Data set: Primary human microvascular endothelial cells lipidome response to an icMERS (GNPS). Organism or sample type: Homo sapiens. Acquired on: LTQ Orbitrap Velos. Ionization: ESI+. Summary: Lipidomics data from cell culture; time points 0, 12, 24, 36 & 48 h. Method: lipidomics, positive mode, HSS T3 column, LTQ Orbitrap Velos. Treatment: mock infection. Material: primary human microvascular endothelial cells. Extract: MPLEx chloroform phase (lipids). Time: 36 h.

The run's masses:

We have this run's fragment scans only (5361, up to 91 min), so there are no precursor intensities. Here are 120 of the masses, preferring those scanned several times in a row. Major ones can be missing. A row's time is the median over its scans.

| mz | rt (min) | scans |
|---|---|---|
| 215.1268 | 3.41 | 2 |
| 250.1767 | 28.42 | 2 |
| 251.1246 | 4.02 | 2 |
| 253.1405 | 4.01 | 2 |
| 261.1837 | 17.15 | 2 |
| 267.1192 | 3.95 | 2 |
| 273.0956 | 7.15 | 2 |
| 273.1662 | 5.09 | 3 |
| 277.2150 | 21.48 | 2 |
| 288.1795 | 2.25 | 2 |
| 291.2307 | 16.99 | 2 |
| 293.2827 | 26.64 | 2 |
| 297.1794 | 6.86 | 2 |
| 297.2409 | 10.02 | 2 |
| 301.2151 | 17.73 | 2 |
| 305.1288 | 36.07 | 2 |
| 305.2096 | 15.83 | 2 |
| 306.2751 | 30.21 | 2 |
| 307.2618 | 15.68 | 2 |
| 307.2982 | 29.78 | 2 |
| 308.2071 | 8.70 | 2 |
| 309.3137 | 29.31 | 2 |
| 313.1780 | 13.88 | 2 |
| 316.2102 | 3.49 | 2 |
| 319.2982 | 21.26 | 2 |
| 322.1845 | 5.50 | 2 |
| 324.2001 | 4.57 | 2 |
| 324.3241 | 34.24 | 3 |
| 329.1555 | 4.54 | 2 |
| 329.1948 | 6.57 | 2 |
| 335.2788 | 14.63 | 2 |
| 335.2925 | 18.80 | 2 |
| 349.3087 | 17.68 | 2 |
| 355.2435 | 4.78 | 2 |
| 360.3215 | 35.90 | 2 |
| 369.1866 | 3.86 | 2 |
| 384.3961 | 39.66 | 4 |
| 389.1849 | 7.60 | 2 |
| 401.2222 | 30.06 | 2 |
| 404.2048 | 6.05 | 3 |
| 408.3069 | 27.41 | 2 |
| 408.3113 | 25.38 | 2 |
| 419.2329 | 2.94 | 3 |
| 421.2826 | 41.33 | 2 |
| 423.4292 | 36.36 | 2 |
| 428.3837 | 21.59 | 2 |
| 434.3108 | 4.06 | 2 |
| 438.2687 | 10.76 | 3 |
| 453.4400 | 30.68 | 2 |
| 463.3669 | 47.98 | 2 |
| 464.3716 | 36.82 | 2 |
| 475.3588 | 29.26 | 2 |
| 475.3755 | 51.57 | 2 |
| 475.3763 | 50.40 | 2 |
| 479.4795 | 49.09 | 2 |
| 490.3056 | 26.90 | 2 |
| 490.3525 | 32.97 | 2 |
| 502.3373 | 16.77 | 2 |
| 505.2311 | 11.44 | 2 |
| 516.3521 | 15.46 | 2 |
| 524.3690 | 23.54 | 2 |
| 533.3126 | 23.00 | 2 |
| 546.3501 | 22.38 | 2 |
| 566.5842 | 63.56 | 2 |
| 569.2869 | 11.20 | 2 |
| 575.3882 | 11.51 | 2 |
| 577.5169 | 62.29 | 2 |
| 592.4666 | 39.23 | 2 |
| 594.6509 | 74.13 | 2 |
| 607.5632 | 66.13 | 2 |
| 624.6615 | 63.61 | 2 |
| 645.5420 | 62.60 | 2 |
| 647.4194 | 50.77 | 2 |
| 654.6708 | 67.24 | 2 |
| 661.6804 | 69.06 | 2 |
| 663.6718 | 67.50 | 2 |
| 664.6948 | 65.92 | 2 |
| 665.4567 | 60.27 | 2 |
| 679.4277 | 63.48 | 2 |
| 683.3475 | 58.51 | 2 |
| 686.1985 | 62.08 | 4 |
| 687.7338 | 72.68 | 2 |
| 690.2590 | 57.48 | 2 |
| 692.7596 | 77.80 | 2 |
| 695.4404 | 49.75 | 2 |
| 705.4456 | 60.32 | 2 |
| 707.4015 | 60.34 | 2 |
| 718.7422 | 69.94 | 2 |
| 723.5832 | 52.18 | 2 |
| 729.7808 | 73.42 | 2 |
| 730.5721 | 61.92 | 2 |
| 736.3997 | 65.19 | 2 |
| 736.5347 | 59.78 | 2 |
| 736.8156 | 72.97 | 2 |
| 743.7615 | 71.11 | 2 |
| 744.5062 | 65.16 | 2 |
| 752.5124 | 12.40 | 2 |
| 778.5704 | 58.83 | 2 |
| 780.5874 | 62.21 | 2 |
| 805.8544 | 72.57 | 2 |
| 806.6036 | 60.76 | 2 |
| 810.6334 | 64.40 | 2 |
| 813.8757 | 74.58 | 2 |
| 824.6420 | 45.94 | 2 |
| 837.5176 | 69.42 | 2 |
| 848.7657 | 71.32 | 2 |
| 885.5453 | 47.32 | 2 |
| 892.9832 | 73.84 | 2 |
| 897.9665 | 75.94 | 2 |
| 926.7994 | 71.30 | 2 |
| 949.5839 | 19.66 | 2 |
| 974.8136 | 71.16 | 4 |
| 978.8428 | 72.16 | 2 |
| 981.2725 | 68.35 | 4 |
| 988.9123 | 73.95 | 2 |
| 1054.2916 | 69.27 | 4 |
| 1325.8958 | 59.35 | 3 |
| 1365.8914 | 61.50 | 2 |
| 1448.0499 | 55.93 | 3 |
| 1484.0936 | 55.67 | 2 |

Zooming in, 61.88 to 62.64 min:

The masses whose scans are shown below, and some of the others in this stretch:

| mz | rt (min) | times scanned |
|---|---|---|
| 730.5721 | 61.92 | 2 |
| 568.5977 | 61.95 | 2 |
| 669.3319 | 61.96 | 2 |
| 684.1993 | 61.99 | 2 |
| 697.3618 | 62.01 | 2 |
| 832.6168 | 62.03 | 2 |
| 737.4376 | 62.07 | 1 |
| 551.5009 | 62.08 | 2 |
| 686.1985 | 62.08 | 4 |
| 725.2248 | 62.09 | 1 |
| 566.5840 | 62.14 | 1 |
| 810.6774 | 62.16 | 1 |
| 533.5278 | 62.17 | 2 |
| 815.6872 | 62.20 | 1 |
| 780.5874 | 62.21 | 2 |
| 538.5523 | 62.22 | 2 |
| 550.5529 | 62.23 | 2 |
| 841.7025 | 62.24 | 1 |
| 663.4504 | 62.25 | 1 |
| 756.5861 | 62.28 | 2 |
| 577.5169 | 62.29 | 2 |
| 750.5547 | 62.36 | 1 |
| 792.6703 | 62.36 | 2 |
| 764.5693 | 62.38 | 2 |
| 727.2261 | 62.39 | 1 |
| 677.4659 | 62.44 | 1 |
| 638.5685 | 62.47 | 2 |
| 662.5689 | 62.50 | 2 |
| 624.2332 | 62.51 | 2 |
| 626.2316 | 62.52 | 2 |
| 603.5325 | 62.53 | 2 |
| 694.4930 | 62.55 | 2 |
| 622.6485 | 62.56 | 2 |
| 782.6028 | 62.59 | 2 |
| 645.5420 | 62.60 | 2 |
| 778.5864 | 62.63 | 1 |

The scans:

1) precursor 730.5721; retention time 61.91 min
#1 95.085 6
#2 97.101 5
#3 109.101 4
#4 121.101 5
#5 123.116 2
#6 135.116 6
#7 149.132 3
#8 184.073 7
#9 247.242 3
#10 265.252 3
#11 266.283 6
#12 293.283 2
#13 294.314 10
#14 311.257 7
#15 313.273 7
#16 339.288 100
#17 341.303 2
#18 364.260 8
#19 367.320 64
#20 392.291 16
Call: Composition C41H81NO7P+; not identified further. Class: Glycerophospholipids.
Peaks:
- 95.085: C7H11+
- 97.101: C7H13+
- 109.101: C8H13+
- 121.101: C9H13+
- 135.116: C10H15+
- 184.073: C5H15NO4P+
- 266.283: C18H36N+
- 294.314: C20H40N+
- 311.257: C19H35O3+
- 313.273: C19H37O3+
- 339.288: C21H39O3+
- 364.260: C18H39NO4P+
- 367.320: C23H43O3+
- 392.291: C20H43NO4P+

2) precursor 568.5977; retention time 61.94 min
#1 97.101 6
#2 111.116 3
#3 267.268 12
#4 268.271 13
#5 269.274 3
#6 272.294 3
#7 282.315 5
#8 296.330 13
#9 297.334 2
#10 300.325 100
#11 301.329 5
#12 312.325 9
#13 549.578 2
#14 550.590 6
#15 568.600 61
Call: Tentative formulas, best first: C37H78NO2+, score 0.83. Top candidate: [M+H]+ of C37H77NO2. If C37H78NO2+: assigned ions: 550.590 C37H76NO+, 312.325 C20H42NO+, 300.325 C19H42NO+, 296.330 C20H42N+, 282.315 C19H40N+, 267.268 C18H35O+, 97.101 C7H13+.

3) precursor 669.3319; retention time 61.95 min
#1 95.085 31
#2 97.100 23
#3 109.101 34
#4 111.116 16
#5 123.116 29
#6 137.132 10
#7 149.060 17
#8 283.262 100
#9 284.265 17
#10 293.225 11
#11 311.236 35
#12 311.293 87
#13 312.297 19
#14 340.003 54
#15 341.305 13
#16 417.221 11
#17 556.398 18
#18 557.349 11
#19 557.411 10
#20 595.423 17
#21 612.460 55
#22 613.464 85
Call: Fragments with one fitting formula: 137.132 C10H17+, 123.116 C9H15+, 111.116 C8H15+, 109.101 C8H13+, 97.100 C7H13+, 95.085 C7H11+.

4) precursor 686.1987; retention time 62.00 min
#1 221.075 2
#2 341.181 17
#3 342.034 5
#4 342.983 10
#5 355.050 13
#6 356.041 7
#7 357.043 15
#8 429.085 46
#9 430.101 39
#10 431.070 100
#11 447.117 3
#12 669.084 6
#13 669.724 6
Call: Reads as siloxane background ion. A better scan would help confirm this.

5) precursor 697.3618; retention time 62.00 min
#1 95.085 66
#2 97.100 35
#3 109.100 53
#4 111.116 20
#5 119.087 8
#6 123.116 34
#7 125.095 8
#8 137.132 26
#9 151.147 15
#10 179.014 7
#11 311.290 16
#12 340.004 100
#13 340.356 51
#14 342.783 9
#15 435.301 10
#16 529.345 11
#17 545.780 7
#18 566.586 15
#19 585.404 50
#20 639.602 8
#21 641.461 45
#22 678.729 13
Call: Fragments with one fitting formula: 151.147 C11H19+, 137.132 C10H17+, 123.116 C9H15+, 111.116 C8H15+, 109.100 C8H13+, 97.100 C7H13+, 95.085 C7H11+.

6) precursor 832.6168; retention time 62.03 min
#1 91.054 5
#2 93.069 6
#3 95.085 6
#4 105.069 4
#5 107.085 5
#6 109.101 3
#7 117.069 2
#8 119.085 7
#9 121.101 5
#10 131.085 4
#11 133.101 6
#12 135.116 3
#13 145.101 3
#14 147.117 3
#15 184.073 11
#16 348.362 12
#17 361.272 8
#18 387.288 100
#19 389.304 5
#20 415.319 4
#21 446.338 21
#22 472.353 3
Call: Composition C49H87NO7P+; not identified further.
Peaks:
- 91.054: C7H7+
- 93.069: C7H9+
- 95.085: C7H11+
- 105.069: C8H9+
- 107.085: C8H11+
- 119.085: C9H11+
- 121.101: C9H13+
- 131.085: C10H11+
- 133.101: C10H13+
- 184.073: C5H15NO4P+
- 348.362: C24H46N+
- 361.272: C23H37O3+
- 387.288: C25H39O3+
- 389.304: C25H41O3+
- 415.319: C27H43O3+
- 446.338: C24H49NO4P+

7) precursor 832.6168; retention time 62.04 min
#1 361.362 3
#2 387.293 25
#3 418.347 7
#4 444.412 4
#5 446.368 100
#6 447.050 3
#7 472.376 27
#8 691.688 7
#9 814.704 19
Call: Ion formula probably C49H87NO7P+.
Peaks:
- 418.347: C30H44N+
- 472.376: C30H50NO3+

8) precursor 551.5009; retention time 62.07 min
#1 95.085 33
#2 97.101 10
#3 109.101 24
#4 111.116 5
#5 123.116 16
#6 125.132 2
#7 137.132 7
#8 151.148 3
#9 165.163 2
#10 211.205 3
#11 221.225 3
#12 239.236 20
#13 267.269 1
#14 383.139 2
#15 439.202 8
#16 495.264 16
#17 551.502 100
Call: Composition C35H67O4+; not identified further.
Peaks:
- 95.085: C7H11+
- 97.101: C7H13+
- 109.101: C8H13+
- 111.116: C8H15+
- 123.116: C9H15+
- 125.132: C9H17+
- 137.132: C10H17+
- 151.148: C11H19+
- 165.163: C12H21+
- 211.205: C14H27O+
- 221.225: C16H29+
- 239.236: C16H31O+
- 551.502: C35H67O4+ (precursor)

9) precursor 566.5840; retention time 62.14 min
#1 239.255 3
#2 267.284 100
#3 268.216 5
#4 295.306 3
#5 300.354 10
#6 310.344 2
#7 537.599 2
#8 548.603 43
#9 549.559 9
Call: Ion formula probably C37H76NO2+.

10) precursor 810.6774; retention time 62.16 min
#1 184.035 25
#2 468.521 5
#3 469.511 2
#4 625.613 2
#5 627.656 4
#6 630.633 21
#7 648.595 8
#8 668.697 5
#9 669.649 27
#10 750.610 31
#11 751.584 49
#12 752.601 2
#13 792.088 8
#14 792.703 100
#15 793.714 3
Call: Ion formula probably C48H92NO8+. Much of the strong signal is not assigned to this ion.

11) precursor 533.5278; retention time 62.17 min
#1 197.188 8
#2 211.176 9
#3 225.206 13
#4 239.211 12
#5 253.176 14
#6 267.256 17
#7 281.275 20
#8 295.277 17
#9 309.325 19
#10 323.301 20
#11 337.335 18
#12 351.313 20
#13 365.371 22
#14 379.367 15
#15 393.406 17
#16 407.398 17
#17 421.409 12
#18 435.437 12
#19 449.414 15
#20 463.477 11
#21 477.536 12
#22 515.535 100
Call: Composition C36H69O2+; not identified further. A better scan would help confirm this. Much of the strong signal is not assigned to this ion.

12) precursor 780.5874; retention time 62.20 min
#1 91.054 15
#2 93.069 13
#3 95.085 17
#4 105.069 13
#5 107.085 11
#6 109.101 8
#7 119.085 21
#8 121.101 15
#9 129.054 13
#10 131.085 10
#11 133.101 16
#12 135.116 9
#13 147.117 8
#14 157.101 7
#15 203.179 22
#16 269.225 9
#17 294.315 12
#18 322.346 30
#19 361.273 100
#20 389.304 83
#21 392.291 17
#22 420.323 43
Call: Composition C45H83NO7P+; not identified further. Class: Glycerophospholipids.
Peaks:
- 91.054: C7H7+
- 93.069: C7H9+
- 95.085: C7H11+
- 105.069: C8H9+
- 107.085: C8H11+
- 109.101: C8H13+
- 119.085: C9H11+
- 121.101: C9H13+
- 129.054: C6H9O3+
- 131.085: C10H11+
- 133.101: C10H13+
- 135.116: C10H15+
- 147.117: C11H15+
- 157.101: C12H13+
- 203.179: C15H23+
- 269.225: C20H29+
- 294.315: C20H40N+
- 322.346: C22H44N+
- 361.273: C23H37O3+
- 389.304: C25H41O3+
- 392.291: C20H43NO4P+

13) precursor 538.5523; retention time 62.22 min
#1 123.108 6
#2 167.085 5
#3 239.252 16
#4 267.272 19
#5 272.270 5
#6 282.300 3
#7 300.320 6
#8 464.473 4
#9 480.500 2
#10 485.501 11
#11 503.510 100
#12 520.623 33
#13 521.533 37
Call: Ion formula probably C35H72NO2+.

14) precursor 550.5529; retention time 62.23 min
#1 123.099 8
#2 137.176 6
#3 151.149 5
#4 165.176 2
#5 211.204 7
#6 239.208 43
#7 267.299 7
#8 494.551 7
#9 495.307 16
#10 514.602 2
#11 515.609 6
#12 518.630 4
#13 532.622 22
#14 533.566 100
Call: Ion formula probably C36H72NO2+. A better scan would help confirm this. Much of the strong signal is not assigned to this ion.

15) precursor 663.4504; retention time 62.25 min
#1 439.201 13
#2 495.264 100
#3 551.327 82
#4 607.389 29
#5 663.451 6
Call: Likely Tris(2,4-di-tert-butylphenyl)phosphate, CC(C)(C)c1ccc(OP(=O)(Oc2ccc(C(C)(C)C)cc2C(C)(C)C)Oc2ccc(C(C)(C)C)cc2C(C)(C)C)c(C(C)(C)C)c1 or a close isomer (C42H63O4P, [M+H]+). Class: Organic phosphoric acids and derivatives.
Peaks:
- 439.201: C26H32O4P+
- 495.264: C30H40O4P+
- 551.327: C34H48O4P+
- 607.389: C38H56O4P+ loss of C4H8
- 663.451: C42H64O4P+ (precursor)
Structure candidates for C42H63O4P [M+H]+, most likely first:
- Tris(2,4-di-tert-butylphenyl)phosphate, CC(C)(C)c1ccc(OP(=O)(Oc2ccc(C(C)(C)C)cc2C(C)(C)C)Oc2ccc(C(C)(C)C)cc2C(C)(C)C)c(C(C)(C)C)c1: 0.40
- tris(3,5-ditert-butylphenyl) phosphate, CC(C)(C)c1cc(OP(=O)(Oc2cc(C(C)(C)C)cc(C(C)(C)C)c2)Oc2cc(C(C)(C)C)cc(C(C)(C)C)c2)cc(C(C)(C)C)c1: 0.04
- none of these: 0.56

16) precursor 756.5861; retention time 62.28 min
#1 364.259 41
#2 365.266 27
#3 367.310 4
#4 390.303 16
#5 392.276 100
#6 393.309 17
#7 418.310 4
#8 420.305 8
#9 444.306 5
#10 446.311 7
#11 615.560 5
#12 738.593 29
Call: Ion formula probably C43H83NO7P+.

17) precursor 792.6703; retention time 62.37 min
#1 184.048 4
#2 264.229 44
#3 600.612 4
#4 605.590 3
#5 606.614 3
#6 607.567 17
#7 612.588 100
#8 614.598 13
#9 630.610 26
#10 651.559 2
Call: Likely the lipid HexCer 42:2;O2 (C48H91NO8, [M+H-H2O]+). A better scan would help confirm this.
Peaks:
- 607.567: C39H75O4+
- 612.588: C38H78NO4+
- 614.598: C42H78O2+•
- 630.610: C46H78+•

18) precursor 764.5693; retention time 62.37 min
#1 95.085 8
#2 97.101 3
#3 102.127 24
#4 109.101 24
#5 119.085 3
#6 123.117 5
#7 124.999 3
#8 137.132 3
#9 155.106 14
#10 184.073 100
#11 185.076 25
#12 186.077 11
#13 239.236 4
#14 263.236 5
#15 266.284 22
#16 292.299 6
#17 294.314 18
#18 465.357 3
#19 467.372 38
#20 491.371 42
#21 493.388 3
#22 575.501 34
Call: Fragments with one fitting formula: 155.106 C9H15O2+, 123.117 C9H15+, 109.101 C8H13+, 102.127 C6H16N+, 95.085 C7H11+.

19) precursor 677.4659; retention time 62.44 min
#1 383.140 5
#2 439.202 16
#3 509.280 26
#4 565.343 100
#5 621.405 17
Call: Ion formula probably C43H66O4P+.
Peaks:
- 383.140: C22H24O4P+
- 439.202: C26H32O4P+
- 509.280: C31H42O4P+
- 565.343: C35H50O4P+
- 621.405: C39H58O4P+ loss of C4H8

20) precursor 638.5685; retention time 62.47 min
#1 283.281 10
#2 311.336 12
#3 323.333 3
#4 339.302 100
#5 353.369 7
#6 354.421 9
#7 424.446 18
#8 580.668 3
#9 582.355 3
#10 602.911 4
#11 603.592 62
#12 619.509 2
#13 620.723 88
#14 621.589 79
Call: Ion formula probably C39H76NO5+.

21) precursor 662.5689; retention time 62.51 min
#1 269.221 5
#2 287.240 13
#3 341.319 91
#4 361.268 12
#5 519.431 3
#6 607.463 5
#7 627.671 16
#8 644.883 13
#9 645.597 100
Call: Ion formula probably C41H76NO5+. A better scan would help confirm this. Much of the strong signal is not assigned to this ion.

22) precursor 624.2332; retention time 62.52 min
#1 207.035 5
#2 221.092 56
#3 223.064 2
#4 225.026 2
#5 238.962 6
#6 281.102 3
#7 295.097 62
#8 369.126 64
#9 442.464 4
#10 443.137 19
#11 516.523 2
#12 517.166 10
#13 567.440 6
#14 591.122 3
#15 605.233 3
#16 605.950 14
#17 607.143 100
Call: Reads as siloxane background ion. A better scan would help confirm this.

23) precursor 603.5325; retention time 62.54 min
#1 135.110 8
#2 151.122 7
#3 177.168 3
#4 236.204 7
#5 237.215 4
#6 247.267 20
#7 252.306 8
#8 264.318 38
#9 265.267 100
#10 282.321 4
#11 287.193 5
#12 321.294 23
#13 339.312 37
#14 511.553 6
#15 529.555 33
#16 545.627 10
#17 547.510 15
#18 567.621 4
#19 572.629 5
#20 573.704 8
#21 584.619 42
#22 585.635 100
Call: Ion formula probably C39H71O4+. A better scan would help confirm this.

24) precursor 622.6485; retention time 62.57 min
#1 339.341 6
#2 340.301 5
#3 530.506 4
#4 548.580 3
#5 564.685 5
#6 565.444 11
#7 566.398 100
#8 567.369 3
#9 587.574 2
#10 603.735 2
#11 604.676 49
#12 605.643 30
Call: Ion formula probably C41H84NO2+. A better scan would help confirm this. Much of the strong signal is not assigned to this ion.

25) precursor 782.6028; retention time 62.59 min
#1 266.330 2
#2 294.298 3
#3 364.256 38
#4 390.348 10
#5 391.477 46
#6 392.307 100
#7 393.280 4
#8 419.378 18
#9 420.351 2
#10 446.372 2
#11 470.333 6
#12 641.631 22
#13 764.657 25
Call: Ion formula probably C45H85NO7P+.

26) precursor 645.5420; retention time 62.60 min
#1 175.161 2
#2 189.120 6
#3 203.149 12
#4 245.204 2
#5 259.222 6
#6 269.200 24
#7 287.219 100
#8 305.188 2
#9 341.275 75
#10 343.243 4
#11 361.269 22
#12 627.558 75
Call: Ion formula probably C41H73O5+. A better scan would help confirm this. Much of the strong signal is not assigned to this ion.

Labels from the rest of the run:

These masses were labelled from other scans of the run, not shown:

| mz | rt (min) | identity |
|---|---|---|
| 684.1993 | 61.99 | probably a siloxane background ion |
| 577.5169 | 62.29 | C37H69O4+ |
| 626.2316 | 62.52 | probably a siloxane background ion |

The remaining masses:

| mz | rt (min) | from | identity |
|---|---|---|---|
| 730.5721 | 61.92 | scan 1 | C41H81NO7P+ |
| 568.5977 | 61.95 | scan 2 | unknown |
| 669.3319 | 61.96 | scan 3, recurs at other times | unknown (perhaps background, or a peak's tail) |
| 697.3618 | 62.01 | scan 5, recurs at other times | unknown (perhaps background, or a peak's tail) |
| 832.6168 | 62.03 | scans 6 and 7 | C49H87NO7P+ |
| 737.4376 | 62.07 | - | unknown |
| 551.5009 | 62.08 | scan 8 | C35H67O4+ |
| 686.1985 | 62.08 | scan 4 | probably a siloxane background ion |
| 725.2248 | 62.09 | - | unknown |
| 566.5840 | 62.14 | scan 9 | tentatively C37H76NO2+ |
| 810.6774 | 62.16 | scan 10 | tentatively C48H92NO8+ (the spectrum may be mixed) |
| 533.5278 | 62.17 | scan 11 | probably C36H69O2+ (the spectrum may be mixed) |
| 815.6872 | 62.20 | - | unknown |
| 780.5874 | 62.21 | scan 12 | C45H83NO7P+ |
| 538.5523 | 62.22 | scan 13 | tentatively C35H72NO2+ |
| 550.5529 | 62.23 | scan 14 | tentatively C36H72NO2+ (the spectrum may be mixed) |
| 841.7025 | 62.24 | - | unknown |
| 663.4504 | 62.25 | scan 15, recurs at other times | likely Tris(2,4-di-tert-butylphenyl)phosphate or an isomer, C42H63O4P [M+H]+, usually a lab contaminant (perhaps background, or a peak's tail) |
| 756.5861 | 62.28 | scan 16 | tentatively C43H83NO7P+ |
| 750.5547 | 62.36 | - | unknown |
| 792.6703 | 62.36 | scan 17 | likely HexCer 42:2;O2, C48H91NO8 [M+H-H2O]+ |
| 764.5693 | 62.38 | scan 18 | unknown |
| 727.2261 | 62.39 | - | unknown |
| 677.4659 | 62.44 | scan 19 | tentatively C43H66O4P+ |
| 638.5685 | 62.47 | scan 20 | tentatively C39H76NO5+ |
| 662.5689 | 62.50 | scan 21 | tentatively C41H76NO5+ (the spectrum may be mixed) |
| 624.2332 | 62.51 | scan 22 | probably a siloxane background ion |
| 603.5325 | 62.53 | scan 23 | tentatively C39H71O4+ |
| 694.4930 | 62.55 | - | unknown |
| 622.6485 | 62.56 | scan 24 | tentatively C41H84NO2+ (the spectrum may be mixed) |
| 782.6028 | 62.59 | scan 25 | tentatively C45H85NO7P+ |
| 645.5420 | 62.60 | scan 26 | tentatively C41H73O5+ (the spectrum may be mixed) |
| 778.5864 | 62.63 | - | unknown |